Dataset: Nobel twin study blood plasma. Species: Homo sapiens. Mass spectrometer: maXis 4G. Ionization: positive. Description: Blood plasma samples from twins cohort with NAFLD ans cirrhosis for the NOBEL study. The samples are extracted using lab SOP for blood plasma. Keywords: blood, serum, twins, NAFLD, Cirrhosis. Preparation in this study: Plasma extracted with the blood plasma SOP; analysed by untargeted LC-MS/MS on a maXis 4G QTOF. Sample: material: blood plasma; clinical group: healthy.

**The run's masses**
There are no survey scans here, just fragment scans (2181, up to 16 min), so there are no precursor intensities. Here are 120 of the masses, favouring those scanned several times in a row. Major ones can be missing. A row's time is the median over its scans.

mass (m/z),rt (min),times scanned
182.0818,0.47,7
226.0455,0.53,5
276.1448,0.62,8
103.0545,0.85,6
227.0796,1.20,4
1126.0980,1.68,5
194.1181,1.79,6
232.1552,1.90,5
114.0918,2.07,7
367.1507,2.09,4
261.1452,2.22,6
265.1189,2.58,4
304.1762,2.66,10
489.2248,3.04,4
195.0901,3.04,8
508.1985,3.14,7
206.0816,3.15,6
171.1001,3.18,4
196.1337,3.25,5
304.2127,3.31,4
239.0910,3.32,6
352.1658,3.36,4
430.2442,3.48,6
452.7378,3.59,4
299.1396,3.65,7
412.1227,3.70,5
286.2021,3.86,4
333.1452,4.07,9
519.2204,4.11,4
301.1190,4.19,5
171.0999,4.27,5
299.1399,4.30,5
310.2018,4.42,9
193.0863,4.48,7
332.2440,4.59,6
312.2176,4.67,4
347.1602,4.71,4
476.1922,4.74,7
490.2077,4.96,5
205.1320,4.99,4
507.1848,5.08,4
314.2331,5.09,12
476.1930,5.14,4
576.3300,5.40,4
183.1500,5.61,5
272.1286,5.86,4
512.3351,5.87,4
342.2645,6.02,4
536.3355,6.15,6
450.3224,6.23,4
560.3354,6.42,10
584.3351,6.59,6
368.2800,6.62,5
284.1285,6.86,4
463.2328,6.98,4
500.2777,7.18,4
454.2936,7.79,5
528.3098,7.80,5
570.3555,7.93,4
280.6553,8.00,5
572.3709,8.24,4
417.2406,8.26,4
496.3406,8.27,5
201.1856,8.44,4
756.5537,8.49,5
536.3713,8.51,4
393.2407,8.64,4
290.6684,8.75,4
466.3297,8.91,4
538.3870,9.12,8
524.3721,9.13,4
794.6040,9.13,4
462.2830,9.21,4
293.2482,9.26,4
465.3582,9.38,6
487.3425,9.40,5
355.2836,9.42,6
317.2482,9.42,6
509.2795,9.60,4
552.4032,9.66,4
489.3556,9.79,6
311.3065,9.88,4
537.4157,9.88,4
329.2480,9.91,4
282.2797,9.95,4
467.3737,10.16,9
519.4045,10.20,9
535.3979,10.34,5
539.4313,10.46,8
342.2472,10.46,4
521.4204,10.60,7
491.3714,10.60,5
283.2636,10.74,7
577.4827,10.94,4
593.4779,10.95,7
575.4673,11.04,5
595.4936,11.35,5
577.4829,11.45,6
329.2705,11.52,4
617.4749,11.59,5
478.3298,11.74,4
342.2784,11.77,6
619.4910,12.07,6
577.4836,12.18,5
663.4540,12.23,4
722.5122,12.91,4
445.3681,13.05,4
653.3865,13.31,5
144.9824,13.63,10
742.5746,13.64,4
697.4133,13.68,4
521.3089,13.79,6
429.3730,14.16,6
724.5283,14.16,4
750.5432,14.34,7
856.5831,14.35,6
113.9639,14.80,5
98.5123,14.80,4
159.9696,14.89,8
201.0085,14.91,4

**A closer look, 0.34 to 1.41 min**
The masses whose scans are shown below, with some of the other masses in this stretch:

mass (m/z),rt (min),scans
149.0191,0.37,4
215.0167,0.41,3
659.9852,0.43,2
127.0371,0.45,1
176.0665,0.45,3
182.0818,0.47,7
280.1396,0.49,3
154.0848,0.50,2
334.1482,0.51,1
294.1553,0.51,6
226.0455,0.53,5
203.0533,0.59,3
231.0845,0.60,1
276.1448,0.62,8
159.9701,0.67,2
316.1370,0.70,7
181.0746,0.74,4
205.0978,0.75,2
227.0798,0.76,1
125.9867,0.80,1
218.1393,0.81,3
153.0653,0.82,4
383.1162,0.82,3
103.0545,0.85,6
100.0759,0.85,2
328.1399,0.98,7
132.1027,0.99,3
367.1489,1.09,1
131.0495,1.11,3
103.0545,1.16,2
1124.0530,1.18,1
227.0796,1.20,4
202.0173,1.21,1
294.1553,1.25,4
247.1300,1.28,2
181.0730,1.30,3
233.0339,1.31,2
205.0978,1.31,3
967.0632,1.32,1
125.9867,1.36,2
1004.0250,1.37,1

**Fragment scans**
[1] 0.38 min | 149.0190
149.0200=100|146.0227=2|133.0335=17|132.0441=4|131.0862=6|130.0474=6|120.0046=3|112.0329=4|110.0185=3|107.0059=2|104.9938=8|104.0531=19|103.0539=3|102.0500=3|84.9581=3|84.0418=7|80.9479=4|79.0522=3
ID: Unknown.

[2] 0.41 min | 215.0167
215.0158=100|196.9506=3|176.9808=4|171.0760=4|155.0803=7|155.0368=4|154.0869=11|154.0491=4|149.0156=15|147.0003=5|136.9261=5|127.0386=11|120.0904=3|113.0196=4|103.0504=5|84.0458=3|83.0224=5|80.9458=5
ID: Ion formula probably C6H8NaO7+. A better scan would help confirm this.

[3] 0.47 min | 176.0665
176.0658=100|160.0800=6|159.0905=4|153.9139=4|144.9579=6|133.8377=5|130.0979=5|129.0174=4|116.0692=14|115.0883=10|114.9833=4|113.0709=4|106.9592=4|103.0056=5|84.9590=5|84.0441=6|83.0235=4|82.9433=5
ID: By mass alone: 113.0709 C5H9N2O+, 84.0441 C4H6NO+, 83.0235 C3H3N2O+.

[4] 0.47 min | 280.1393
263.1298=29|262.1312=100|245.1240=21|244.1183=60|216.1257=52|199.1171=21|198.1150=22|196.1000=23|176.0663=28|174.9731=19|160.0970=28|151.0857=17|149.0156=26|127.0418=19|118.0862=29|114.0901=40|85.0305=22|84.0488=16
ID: Ion formula probably C11H22NO7+.

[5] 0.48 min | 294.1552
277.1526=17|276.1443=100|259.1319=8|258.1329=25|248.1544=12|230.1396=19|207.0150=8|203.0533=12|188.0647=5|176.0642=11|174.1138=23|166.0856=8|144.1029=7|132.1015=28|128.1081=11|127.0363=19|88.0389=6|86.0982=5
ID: Ion formula C12H24NO7+; adduct and structure open. A better scan would help confirm this. Confidence 0.98.
Fragment ions:
  88.0389: C3H6NO2+
  128.1081: C7H14NO+ loss of C5H10O6
  132.1015: C6H14NO2+ loss of C6H10O5
  144.1029: C7H14NO2+ loss of C5H10O5
  174.1138: C8H16NO3+ loss of C4H8O4
  230.1396: C11H20NO4+ loss of CH2O2 + H2O
  276.1443: C12H22NO6+ loss of H2O

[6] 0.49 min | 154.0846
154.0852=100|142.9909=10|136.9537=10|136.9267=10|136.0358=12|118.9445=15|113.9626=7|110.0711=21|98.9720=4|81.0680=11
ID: Ion formula probably C6H13NNaO2+. A better scan would help confirm this.

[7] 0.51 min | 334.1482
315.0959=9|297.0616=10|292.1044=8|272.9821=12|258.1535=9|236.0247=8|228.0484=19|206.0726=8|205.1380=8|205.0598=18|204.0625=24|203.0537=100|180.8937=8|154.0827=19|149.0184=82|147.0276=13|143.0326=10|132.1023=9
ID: Ion formula probably C18H24NO3S+. A better scan would help confirm this. Some main peaks are unassigned, so the spectrum may be mixed.

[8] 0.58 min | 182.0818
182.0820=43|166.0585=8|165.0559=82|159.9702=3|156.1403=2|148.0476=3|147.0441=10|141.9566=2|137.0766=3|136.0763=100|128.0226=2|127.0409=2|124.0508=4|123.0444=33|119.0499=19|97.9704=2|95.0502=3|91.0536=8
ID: Neutral formula C9H11NO3 ([M+H]+); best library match Tyrosine, SMILES NC(Cc1ccc(O)cc1)C(=O)O. Compound class: Organic acids and derivatives / Carboxylic acids and derivatives.
Fragment ions:
  91.0536: C7H7+ loss of C2H5NO3
  95.0502: C6H7O+ loss of C3H5NO2
  119.0499: C8H7O+ loss of CH5NO2
  123.0444: C7H7O2+ loss of C2H5NO
  136.0763: C8H10NO+ loss of CH2O2
  147.0441: C9H7O2+ loss of H2O + NH3
  165.0559: C9H9O3+ loss of NH3
  182.0820: C9H12NO3+ precursor

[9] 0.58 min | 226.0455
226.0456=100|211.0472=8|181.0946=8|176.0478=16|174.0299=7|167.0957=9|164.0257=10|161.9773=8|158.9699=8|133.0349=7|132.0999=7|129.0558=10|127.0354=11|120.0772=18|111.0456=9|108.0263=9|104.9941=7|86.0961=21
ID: Elutes with scan 8, and together they fit one molecule, C9H11NO3, as [M+H]+ there and [M+2Na-H]+ here. Without that clue: By mass alone: 86.0961 C5H12N+.

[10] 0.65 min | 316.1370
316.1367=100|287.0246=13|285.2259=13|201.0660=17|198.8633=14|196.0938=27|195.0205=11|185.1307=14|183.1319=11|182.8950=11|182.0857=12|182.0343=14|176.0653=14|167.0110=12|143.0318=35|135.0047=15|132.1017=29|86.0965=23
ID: Ion formula probably C12H23NNaO7+. A better scan would help confirm this.

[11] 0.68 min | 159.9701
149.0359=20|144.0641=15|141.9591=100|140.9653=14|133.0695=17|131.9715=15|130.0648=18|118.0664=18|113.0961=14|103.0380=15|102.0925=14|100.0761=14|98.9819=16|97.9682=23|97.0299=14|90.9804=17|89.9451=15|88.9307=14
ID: Precursor loses H2O to 141.9591.

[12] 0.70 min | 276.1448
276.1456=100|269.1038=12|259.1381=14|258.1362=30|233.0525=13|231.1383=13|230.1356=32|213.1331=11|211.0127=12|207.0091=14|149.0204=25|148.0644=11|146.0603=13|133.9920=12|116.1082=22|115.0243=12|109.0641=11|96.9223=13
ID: Ion formula probably C12H22NO6+. A better scan would help confirm this.

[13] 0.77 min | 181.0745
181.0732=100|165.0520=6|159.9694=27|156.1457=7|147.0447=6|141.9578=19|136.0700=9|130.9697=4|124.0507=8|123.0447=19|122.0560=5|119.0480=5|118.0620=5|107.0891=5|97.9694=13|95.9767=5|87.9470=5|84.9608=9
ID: Reads as inorganic or metal-containing ion. A better scan would help confirm this. Confidence 0.78.

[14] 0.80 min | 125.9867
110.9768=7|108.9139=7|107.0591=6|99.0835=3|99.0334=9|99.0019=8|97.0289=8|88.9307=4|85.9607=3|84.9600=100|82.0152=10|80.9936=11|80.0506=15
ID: Reads as inorganic or metal-containing ion. Confidence 0.80.

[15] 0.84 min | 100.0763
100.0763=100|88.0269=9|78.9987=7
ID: Ion formula probably C5H10NO+. A better scan would help confirm this.

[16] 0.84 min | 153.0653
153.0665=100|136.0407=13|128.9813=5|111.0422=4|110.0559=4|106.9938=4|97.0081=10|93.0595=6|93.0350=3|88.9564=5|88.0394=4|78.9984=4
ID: Ion formula C7H9N2O2+; adduct and structure open. A better scan would help confirm this.

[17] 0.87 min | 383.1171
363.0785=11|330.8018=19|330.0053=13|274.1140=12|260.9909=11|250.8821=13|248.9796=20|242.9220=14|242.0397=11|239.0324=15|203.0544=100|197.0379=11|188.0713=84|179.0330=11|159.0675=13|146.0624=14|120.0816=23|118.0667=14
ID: Precursor loses C6H12O6 to 203.0544. By mass alone: 120.0816 C8H10N+.

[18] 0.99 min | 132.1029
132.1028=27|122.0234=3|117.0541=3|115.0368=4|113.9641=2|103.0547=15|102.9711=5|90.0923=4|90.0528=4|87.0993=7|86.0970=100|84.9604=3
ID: Tentatively Leucine, CC(C)CC(N)C(=O)O or a related isomer (C6H13NO2, [M+H]+). Confidence 0.59. Likely class: Carboxylic acids and derivatives.
Fragment ions:
  86.0970: C5H12N+ loss of CH2O2
  90.0923: C4H12NO+ loss of C2H2O
  132.1028: C6H14NO2+ precursor

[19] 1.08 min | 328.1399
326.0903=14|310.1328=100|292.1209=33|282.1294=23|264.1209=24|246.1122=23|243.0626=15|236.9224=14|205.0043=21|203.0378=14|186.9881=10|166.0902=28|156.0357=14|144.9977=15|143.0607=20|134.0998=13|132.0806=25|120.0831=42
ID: Ion formula probably C15H22NO7+. Some main peaks are unassigned, so the spectrum may be mixed.

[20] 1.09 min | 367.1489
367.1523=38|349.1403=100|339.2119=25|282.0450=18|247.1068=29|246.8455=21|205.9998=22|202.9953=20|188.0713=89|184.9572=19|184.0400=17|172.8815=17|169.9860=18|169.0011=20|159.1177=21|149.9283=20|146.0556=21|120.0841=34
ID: Ion formula probably C17H23N2O7+. A better scan would help confirm this.

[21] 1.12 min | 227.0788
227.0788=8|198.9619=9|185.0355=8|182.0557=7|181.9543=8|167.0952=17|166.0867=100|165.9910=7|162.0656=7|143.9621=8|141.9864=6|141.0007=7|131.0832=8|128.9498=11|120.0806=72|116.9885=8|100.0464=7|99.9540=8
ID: Ion C11H12N2NaO2+, likely [M+Na]+ of C11H12N2O2; structure open. This ion alone may not settle the call. Confidence 0.80.
Fragment ions:
  120.0806: C8H10N+ loss of C3H2NNaO2
  227.0788: C11H12N2NaO2+ precursor

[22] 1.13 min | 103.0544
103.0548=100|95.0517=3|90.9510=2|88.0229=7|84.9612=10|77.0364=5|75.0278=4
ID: Ion formula probably C8H7+. A better scan would help confirm this.

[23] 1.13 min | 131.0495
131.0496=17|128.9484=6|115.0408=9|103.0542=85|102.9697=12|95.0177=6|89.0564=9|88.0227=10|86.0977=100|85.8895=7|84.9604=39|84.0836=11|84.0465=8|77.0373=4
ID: Precursor loses CO to 103.0542. By mass alone: 103.0542 C8H7+.

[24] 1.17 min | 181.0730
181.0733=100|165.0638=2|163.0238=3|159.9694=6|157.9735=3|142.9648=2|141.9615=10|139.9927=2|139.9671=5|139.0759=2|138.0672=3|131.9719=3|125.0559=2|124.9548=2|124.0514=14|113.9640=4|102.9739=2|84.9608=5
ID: Ion formula probably C7H9N4O2+. A better scan would help confirm this.

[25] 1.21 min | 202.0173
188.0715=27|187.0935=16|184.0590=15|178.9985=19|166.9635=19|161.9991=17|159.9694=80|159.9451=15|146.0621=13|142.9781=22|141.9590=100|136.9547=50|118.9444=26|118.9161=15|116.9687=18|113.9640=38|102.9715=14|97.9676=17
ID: Tentatively 4-Sulfamoylbenzoic acid, NS(=O)(=O)c1ccc(C(=O)O)cc1 (C7H7NO4S, [M+H]+). Some main peaks are unassigned, so the spectrum may be mixed.

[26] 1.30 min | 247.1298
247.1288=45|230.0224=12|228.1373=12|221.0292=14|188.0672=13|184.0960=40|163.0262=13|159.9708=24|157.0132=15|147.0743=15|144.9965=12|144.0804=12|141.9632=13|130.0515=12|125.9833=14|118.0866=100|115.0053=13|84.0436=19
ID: Ion formula probably C10H19N2O5+.

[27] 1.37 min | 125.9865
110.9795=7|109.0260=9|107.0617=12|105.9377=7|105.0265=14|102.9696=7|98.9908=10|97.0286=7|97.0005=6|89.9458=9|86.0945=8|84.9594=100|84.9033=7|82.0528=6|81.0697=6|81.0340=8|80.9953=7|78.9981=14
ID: Not annotated.

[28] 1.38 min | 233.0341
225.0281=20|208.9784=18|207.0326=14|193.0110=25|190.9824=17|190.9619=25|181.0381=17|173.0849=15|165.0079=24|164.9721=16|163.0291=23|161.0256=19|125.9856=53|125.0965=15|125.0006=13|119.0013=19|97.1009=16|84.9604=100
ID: Precursor loses C5H8 to 164.9721.

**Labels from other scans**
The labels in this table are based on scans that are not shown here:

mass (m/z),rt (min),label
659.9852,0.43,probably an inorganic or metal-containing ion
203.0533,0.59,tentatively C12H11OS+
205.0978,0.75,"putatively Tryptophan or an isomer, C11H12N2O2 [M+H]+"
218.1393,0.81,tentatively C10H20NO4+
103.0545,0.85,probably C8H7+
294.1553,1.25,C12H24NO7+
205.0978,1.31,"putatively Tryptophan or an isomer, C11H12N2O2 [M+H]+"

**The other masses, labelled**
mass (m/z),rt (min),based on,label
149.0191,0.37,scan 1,not assigned
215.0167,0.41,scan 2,tentatively C6H8NaO7+
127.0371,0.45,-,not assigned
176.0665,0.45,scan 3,not assigned
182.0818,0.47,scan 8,"putatively Tyrosine, C9H11NO3 [M+H]+"
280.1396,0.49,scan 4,tentatively C11H22NO7+
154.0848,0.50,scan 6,tentatively C6H13NNaO2+
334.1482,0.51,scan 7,tentatively C18H24NO3S+ (the spectrum may be mixed)
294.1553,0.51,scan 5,probably C12H24NO7+
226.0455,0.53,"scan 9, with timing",probably [M+2Na-H]+ of the molecule that gives 182.0818 (putatively Tyrosine)
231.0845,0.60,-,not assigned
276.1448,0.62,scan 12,tentatively C12H22NO6+
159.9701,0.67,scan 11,not assigned
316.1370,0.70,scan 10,tentatively C12H23NNaO7+
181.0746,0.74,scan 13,probably an inorganic or metal-containing ion
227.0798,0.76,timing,probably [M+Na]+ of the molecule that gives 205.0978 (putatively Tryptophan or an isomer)
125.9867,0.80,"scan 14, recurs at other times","probably an inorganic or metal-containing ion (perhaps background, or a peak's tail)"
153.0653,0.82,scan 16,probably C7H9N2O2+
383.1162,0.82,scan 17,not assigned
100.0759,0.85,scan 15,tentatively C5H10NO+
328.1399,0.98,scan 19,tentatively C15H22NO7+ (the spectrum may be mixed)
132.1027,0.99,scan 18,"tentatively Leucine or an isomer, C6H13NO2 [M+H]+"
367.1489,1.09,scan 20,tentatively C17H23N2O7+
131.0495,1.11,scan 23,not assigned
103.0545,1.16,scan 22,tentatively C8H7+
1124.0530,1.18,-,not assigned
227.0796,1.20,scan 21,probably C11H12N2O2 [M+Na]+
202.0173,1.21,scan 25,"tentatively 4-Sulfamoylbenzoic acid, C7H7NO4S [M+H]+ (the spectrum may be mixed)"
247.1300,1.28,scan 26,tentatively C10H19N2O5+
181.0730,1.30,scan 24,tentatively C7H9N4O2+
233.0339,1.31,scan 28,not assigned
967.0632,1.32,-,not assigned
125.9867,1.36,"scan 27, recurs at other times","not assigned (perhaps background, or a peak's tail)"
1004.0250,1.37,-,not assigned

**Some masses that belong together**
- At 0.47 min, 2 masses probably come from one molecule, putatively Tyrosine (C9H11NO3): 182.0818 [M+H]+ and 226.0455 [M+2Na-H]+.
- At 0.75 min, 2 masses probably come from one molecule, putatively Tryptophan or an isomer (C11H12N2O2): 205.0978 [M+H]+ and 227.0798 [M+Na]+.